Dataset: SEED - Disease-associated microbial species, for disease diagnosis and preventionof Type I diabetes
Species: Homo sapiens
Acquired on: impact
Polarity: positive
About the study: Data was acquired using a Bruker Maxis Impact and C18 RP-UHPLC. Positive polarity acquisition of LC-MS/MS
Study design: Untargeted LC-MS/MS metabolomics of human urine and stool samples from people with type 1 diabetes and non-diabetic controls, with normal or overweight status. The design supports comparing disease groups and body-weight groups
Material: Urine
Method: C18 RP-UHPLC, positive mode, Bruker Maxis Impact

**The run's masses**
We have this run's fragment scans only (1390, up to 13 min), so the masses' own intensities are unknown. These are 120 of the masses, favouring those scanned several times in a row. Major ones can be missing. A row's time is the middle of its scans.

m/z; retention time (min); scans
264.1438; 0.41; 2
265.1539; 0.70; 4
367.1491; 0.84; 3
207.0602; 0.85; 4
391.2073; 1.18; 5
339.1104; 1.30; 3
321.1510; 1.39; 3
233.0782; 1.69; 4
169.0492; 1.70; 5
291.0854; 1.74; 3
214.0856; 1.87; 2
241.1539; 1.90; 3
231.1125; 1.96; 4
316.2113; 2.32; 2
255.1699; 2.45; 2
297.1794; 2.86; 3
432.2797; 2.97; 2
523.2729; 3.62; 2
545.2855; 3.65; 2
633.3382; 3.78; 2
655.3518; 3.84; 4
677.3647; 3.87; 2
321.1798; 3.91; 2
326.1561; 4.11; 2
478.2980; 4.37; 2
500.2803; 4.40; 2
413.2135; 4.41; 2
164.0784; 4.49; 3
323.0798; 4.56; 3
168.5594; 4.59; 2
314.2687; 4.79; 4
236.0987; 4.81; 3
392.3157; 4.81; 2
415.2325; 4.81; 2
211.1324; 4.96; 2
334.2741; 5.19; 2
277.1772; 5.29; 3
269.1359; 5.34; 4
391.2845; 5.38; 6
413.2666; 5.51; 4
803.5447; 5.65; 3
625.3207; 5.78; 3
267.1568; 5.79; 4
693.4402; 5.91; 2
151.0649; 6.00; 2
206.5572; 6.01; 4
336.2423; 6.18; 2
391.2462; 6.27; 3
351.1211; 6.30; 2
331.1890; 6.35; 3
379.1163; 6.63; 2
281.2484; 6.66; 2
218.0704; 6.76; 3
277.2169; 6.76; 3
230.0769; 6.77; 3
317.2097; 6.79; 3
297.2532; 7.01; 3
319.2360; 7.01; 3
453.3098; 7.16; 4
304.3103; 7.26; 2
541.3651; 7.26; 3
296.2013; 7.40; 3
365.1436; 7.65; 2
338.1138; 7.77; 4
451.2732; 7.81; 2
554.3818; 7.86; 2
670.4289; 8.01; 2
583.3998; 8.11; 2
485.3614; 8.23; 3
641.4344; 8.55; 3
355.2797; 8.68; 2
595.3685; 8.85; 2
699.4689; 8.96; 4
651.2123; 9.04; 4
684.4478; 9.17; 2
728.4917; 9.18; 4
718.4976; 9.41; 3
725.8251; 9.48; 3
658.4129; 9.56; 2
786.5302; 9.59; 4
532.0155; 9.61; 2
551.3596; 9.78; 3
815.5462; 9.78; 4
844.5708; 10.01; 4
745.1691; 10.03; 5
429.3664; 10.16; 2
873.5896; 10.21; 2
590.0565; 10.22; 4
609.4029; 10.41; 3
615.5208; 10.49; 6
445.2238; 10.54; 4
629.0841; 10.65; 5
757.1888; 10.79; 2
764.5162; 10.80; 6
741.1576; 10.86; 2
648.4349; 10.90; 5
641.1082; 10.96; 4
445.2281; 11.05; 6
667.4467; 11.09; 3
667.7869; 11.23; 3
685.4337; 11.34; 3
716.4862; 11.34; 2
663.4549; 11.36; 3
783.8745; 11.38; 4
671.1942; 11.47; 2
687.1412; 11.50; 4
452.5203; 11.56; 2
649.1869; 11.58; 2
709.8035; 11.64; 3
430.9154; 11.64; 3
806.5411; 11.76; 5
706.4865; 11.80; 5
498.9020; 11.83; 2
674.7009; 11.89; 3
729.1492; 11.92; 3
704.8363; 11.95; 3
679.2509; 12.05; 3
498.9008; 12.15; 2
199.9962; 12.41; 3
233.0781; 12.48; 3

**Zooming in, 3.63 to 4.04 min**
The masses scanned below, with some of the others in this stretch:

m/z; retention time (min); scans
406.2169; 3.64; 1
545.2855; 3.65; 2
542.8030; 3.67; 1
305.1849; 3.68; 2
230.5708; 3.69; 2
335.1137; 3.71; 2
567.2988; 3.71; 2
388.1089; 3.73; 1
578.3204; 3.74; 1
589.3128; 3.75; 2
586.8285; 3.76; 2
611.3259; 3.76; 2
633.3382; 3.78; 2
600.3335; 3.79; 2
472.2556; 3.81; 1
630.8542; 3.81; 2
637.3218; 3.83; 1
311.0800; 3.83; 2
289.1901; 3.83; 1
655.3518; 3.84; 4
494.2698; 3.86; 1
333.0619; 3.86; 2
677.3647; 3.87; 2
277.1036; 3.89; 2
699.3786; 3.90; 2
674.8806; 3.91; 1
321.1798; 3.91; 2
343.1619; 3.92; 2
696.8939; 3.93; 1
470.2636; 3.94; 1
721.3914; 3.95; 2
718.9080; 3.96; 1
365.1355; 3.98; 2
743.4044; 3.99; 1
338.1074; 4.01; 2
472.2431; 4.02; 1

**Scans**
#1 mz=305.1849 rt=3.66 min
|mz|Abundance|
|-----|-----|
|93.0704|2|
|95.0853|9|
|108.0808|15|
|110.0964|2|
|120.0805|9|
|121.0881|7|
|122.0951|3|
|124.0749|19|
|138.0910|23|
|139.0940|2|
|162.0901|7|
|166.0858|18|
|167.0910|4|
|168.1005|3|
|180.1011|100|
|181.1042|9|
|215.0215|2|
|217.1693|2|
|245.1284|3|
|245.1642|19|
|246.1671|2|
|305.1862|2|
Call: The ion is C17H25N2O3+.
Assigned peaks:
  m/z 305.1862 C17H25N2O3+ precursor
  m/z 245.1642 C15H21N2O+
  m/z 180.1011 C10H14NO2+
  m/z 166.0858 C9H12NO2+
  m/z 162.0901 C10H12NO+
  m/z 138.0910 C8H12NO+
  m/z 124.0749 C7H10NO+
  m/z 120.0805 C8H10N+
  m/z 108.0808 C7H10N+
  m/z 95.0853 C7H11+

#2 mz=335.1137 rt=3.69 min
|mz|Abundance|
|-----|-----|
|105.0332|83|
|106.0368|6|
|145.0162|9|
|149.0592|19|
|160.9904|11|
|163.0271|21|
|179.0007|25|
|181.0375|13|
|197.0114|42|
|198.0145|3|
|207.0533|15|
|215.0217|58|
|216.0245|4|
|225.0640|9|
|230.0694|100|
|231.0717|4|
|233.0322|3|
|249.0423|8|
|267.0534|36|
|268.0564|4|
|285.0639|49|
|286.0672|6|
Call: Likely metal adduct ion.

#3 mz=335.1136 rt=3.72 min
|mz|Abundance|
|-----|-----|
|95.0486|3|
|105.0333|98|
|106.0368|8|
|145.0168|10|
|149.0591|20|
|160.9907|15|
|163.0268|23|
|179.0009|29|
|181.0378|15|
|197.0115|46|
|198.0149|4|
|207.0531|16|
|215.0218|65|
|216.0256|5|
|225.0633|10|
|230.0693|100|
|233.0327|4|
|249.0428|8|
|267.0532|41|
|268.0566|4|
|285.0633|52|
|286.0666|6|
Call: Likely metal adduct ion.

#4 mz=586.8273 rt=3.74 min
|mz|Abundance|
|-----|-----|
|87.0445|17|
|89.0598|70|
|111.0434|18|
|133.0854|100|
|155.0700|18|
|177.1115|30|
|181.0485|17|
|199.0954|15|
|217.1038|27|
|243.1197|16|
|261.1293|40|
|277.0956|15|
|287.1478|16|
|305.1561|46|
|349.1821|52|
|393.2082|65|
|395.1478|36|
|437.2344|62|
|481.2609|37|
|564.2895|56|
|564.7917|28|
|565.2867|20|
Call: By mass alone: 89.0598 C4H9O2+, 87.0445 C4H7O2+. No formula scored well. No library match.

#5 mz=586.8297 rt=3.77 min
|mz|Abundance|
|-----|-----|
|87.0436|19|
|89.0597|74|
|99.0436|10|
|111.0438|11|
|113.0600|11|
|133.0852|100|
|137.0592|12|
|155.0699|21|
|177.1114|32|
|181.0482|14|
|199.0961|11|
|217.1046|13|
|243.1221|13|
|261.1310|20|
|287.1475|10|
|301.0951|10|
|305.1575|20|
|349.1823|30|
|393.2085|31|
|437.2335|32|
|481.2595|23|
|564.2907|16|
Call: By mass alone: 113.0600 C6H9O2+, 89.0597 C4H9O2+, 87.0436 C4H7O2+. No formula scored well. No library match.

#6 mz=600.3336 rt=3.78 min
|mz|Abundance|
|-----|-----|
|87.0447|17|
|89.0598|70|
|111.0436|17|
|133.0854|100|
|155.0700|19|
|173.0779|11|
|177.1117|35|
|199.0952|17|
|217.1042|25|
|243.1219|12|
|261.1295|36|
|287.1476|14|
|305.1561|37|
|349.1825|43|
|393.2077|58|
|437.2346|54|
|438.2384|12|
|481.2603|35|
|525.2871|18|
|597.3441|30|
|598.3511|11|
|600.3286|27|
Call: By mass alone: 89.0598 C4H9O2+, 87.0447 C4H7O2+. No formula scored well. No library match.

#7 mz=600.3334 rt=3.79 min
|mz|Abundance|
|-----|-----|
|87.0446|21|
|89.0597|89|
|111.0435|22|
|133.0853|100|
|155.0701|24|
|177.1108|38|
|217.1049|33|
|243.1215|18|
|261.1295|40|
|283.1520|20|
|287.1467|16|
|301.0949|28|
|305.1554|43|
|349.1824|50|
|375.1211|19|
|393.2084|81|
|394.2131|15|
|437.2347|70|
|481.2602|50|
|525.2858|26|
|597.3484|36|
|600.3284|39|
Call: By mass alone: 89.0597 C4H9O2+, 87.0446 C4H7O2+. No formula scored well. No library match.

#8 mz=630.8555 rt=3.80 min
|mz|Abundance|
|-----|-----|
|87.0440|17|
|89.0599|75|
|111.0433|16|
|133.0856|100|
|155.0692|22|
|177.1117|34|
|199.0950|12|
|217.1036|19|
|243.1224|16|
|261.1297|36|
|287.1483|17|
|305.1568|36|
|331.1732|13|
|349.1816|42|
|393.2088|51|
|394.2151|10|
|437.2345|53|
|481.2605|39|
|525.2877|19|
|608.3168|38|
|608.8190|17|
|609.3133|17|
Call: By mass alone: 89.0599 C4H9O2+, 87.0440 C4H7O2+. No formula scored well. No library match.

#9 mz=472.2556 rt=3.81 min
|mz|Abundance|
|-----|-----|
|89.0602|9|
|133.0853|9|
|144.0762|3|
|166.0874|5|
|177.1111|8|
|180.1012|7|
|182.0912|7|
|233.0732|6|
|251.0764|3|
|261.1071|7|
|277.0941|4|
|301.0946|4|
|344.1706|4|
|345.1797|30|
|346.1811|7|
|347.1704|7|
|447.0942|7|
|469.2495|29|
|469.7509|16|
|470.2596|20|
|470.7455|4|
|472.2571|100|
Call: By mass alone: 89.0602 C4H9O2+. No formula scored well. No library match.

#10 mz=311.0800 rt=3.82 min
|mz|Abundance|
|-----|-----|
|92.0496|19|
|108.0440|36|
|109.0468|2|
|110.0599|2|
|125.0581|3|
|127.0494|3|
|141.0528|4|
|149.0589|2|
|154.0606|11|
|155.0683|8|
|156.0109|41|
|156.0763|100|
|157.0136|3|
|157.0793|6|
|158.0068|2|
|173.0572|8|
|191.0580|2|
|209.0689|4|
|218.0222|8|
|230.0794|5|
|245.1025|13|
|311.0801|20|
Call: Likely Sulfadimethoxine, COc1cc(NS(=O)(=O)c2ccc(N)cc2)nc(OC)n1 (C12H14N4O4S, [M+H]+). Class: Benzene and substituted derivatives.
Assigned peaks:
  m/z 311.0801 C12H15N4O4S+ precursor
  m/z 245.1025 C12H13N4O2+
  m/z 218.0222 C6H8N3O4S+ (*S(=O)(=O)Nc1cc(OC)nc(OC)n1)
  m/z 156.0763 C6H10N3O2+ (*Nc1cc(OC)nc(OC)n1)
  m/z 156.0109 C6H6NO2S+ (*S(=O)(=O)c1ccc(N)cc1)
  m/z 154.0606 C6H8N3O2+ (*Nc1cc(OC)nc(OC)n1)
  m/z 108.0440 C6H6NO+
  m/z 92.0496 C6H6N+ (*c1ccc(N)cc1)
Possible structures for C12H14N4O4S [M+H]+ (probability):
  Sulfadimethoxine, COc1cc(NS(=O)(=O)c2ccc(N)cc2)nc(OC)n1 (79%)
  sulphamoprine, COc1cc(OC)nc(NS(=O)(=O)c2ccc(N)cc2)n1 (9%)
  Sulfadoxine, COc1ncnc(NS(=O)(=O)c2ccc(N)cc2)c1OC (5%)
  something else (7%)

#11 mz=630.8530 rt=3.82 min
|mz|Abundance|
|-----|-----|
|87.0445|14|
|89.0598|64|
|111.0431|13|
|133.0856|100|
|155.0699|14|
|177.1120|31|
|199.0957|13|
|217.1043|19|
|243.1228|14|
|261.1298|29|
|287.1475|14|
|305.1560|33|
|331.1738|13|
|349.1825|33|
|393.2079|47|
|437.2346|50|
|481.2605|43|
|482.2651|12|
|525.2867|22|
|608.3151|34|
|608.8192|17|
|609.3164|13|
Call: By mass alone: 89.0598 C4H9O2+, 87.0445 C4H7O2+. No formula scored well. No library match.

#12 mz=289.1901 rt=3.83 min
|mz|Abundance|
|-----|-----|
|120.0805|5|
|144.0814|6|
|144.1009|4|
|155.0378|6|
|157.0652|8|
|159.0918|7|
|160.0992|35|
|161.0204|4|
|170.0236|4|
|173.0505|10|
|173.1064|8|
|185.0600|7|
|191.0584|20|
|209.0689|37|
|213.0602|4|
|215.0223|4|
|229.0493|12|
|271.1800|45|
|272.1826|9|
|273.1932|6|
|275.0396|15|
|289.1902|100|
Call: Tentative composition C17H25N2O2+.

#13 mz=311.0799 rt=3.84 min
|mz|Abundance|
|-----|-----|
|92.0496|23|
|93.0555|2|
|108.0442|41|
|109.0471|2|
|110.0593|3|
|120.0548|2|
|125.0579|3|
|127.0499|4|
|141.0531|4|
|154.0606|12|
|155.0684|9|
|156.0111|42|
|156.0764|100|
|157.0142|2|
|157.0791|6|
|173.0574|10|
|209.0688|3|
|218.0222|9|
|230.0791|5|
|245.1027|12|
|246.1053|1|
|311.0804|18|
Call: Likely Sulfadimethoxine, COc1cc(NS(=O)(=O)c2ccc(N)cc2)nc(OC)n1 (C12H14N4O4S, [M+H]+).
Assigned peaks:
  m/z 311.0804 C12H15N4O4S+ precursor
  m/z 245.1027 C12H13N4O2+
  m/z 218.0222 C6H8N3O4S+ (*S(=O)(=O)Nc1cc(OC)nc(OC)n1)
  m/z 156.0764 C6H10N3O2+ (*Nc1cc(OC)nc(OC)n1)
  m/z 156.0111 C6H6NO2S+ (*S(=O)(=O)c1ccc(N)cc1)
  m/z 154.0606 C6H8N3O2+ (*Nc1cc(OC)nc(OC)n1)
  m/z 108.0442 C6H6NO+
  m/z 92.0496 C6H6N+ (*c1ccc(N)cc1)
Possible structures for C12H14N4O4S [M+H]+ (probability):
  Sulfadimethoxine, COc1cc(NS(=O)(=O)c2ccc(N)cc2)nc(OC)n1 (79%)
  sulphamoprine, COc1cc(OC)nc(NS(=O)(=O)c2ccc(N)cc2)n1 (9%)
  Sulfadoxine, COc1ncnc(NS(=O)(=O)c2ccc(N)cc2)c1OC (5%)
  something else (7%)

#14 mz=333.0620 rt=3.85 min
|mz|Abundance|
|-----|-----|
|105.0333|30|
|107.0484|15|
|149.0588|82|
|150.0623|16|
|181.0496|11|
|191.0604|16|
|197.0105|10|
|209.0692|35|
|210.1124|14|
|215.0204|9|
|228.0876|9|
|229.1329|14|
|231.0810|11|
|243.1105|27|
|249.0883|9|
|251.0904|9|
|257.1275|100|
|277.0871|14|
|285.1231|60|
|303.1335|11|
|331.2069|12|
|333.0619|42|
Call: Elutes with scan 10, and together they fit one molecule, C12H14N4O4S, as [M+H]+ there and [M+Na]+ here. The ion is then C12H14N4NaO4S+.

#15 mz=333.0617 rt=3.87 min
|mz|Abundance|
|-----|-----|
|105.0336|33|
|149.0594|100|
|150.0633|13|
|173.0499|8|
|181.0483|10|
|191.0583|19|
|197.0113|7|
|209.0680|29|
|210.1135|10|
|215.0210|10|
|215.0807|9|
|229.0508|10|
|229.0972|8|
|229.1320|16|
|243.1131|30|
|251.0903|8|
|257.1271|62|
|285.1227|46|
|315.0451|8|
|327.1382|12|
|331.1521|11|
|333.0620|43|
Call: Elutes with scan 10, and the two masses fit one molecule, C12H14N4O4S, as [M+H]+ there and [M+Na]+ here. [M+Na]+ of C12H14N4O4S; a weak lead is Sulfadimethoxine, COc1cc(NS(=O)(=O)c2ccc(N)cc2)nc(OC)n1 or something close to it. This scan alone may not settle the call.
Assigned peaks:
  m/z 333.0620 C12H14N4NaO4S+ precursor
  m/z 251.0903 C12H12N4NaO+
  m/z 149.0594 C9H9O2+
  m/z 105.0336 C7H5O+
Possible structures for C12H14N4O4S [M+Na]+ (probability):
  Sulfadimethoxine, COc1cc(NS(=O)(=O)c2ccc(N)cc2)nc(OC)n1 (23%)
  something else (77%)

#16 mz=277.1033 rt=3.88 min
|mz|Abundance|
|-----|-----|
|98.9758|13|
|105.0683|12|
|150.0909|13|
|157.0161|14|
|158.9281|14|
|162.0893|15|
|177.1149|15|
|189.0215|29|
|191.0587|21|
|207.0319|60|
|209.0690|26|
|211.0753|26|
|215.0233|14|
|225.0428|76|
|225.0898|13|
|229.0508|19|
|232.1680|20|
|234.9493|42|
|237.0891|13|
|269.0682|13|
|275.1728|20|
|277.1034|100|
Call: Likely inorganic or metal-containing ion. This scan alone may not settle the call.

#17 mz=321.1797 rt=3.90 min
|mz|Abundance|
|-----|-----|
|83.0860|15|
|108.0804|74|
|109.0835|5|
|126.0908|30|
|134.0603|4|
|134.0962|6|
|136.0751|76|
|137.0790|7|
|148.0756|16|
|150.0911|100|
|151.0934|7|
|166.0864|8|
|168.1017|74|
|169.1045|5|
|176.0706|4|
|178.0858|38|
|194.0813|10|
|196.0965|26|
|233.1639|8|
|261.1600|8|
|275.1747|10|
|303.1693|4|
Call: Likely formula C17H24N2O4 ([M+H]+, ion C17H25N2O4+).
Assigned peaks:
  m/z 275.1747 C16H23N2O2+
  m/z 261.1600 C15H21N2O2+
  m/z 233.1639 C14H21N2O+
  m/z 196.0965 C10H14NO3+
  m/z 194.0813 C10H12NO3+
  m/z 178.0858 C10H12NO2+
  m/z 176.0706 C10H10NO2+
  m/z 168.1017 C9H14NO2+
  m/z 166.0864 C9H12NO2+
  m/z 150.0911 C9H12NO+
  m/z 148.0756 C9H10NO+
  m/z 136.0751 C8H10NO+
  m/z 134.0962 C9H12N+
  m/z 134.0603 C8H8NO+
  m/z 126.0908 C7H12NO+
  m/z 108.0804 C7H10N+
  m/z 83.0860 C6H11+

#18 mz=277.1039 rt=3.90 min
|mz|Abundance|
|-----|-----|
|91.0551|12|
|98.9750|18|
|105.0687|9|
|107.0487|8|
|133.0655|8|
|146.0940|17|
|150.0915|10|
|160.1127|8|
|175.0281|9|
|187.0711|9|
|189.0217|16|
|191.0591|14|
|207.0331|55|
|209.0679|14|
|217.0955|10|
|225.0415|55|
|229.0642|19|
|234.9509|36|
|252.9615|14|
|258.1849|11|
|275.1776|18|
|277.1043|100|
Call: Likely inorganic or metal-containing ion. This scan alone may not settle the call.

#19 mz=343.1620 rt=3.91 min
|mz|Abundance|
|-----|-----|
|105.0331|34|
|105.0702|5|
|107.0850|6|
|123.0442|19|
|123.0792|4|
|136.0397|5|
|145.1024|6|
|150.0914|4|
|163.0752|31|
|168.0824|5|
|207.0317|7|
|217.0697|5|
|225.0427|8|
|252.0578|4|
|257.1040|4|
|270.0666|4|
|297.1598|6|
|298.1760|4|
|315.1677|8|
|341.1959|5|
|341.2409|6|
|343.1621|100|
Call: Comes out with scan 17, and the two masses fit one molecule, C17H24N2O4, as [M+H]+ there and [M+Na]+ here. So this ion is probably C17H24N2NaO4+.
Assigned peaks:
  m/z 343.1621 C17H24N2NaO4+ precursor
  m/z 315.1677 C16H24N2NaO3+
  m/z 217.0697 C10H12NNaO3+•
  m/z 163.0752 C10H11O2+
  m/z 150.0914 C9H12NO+
  m/z 136.0397 C7H6NO2+
  m/z 123.0792 C8H11O+
  m/z 123.0442 C7H7O2+
  m/z 107.0850 C8H11+
  m/z 105.0702 C8H9+
  m/z 105.0331 C7H5O+

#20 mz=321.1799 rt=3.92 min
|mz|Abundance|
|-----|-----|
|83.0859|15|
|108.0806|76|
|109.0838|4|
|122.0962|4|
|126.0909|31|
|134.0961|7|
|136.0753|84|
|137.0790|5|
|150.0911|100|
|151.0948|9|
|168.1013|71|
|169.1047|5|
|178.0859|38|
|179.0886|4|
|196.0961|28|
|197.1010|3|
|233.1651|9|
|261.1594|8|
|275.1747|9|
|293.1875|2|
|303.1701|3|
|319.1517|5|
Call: Likely formula C17H24N2O4 ([M+H]+, ion C17H25N2O4+).
Assigned peaks:
  m/z 275.1747 C16H23N2O2+
  m/z 261.1594 C15H21N2O2+
  m/z 233.1651 C14H21N2O+
  m/z 196.0961 C10H14NO3+
  m/z 178.0859 C10H12NO2+
  m/z 168.1013 C9H14NO2+
  m/z 150.0911 C9H12NO+
  m/z 136.0753 C8H10NO+
  m/z 134.0961 C9H12N+
  m/z 126.0909 C7H12NO+
  m/z 108.0806 C7H10N+
  m/z 83.0859 C6H11+

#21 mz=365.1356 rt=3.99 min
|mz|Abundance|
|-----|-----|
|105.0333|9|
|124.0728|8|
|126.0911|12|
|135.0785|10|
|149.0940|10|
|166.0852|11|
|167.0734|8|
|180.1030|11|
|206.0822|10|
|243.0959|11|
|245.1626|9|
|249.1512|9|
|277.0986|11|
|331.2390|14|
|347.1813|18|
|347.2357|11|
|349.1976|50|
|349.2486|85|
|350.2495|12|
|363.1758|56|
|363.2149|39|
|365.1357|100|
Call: The ion is C20H22NaO5+. Another ion of the same compound would help confirm this. Much of the strong signal is not assigned to this ion.

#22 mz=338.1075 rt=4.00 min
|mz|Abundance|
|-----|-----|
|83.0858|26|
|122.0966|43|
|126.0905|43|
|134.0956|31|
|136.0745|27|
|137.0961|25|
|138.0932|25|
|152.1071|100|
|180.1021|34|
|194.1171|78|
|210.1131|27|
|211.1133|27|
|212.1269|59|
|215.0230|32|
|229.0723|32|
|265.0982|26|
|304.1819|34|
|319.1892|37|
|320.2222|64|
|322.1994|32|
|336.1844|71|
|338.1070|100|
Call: By mass alone: 134.0956 C9H12N+, 122.0966 C8H12N+, 83.0858 C6H11+. No formula scored well. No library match.

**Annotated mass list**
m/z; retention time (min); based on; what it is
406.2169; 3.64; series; probably a PEG-type polymer or detergent, in a series 44.026 Da apart in neutral mass
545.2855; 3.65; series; probably a PEG-type polymer or detergent, in a series 44.026 Da apart in neutral mass
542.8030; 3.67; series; probably a PEG-type polymer or detergent, in a series 44.026 Da apart in neutral mass
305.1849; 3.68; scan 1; C17H25N2O3+
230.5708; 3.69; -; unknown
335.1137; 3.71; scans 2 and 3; probably a metal adduct ion
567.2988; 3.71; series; probably a PEG-type polymer or detergent, in a series 44.026 Da apart in neutral mass
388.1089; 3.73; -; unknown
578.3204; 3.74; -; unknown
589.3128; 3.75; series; probably a PEG-type polymer or detergent, in a series 44.026 Da apart in neutral mass
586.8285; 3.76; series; probably a PEG-type polymer or detergent, in a series 44.026 Da apart in neutral mass
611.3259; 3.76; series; probably a PEG-type polymer or detergent, in a series 44.026 Da apart in neutral mass
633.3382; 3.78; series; probably a PEG-type polymer or detergent, in a series 44.026 Da apart in neutral mass
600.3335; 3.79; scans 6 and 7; unknown
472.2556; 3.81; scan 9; unknown
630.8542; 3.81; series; probably a PEG-type polymer or detergent, in a series 44.026 Da apart in neutral mass
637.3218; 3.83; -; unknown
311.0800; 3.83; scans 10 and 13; likely Sulfadimethoxine, C12H14N4O4S [M+H]+, often an added standard
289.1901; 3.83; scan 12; tentatively C17H25N2O2+
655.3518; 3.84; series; probably a PEG-type polymer or detergent, in a series 44.026 Da apart in neutral mass
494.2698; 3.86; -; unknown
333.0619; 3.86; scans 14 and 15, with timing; probably [M+Na]+ of the molecule that gives 311.0800 (likely Sulfadimethoxine), often an added standard
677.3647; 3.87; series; probably a PEG-type polymer or detergent, in a series 44.026 Da apart in neutral mass
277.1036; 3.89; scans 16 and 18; probably an inorganic or metal-containing ion
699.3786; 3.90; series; probably a PEG-type polymer or detergent, in a series 44.026 Da apart in neutral mass
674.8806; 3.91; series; probably a PEG-type polymer or detergent, in a series 44.026 Da apart in neutral mass
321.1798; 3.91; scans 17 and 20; probably C17H24N2O4 [M+H]+
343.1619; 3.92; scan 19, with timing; probably [M+Na]+ of the molecule that gives 321.1798 (C17H24N2O4)
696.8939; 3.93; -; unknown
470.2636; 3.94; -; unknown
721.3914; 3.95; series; probably a PEG-type polymer or detergent, in a series 44.026 Da apart in neutral mass
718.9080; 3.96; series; probably a PEG-type polymer or detergent, in a series 44.026 Da apart in neutral mass
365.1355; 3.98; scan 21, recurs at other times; probably C20H22NaO5+ (the spectrum may be mixed) (perhaps background, or a peak's tail)
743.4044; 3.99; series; probably a PEG-type polymer or detergent, in a series 44.026 Da apart in neutral mass
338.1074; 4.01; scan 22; unknown
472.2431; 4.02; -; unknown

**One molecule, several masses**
- At 3.83 min, 2 masses probably come from one molecule, likely Sulfadimethoxine (C12H14N4O4S), often an added standard: 311.0800 [M+H]+ and 333.0619 [M+Na]+.
- At 3.91 min, 2 masses probably come from one molecule, C17H24N2O4: 321.1798 [M+H]+ and 343.1619 [M+Na]+.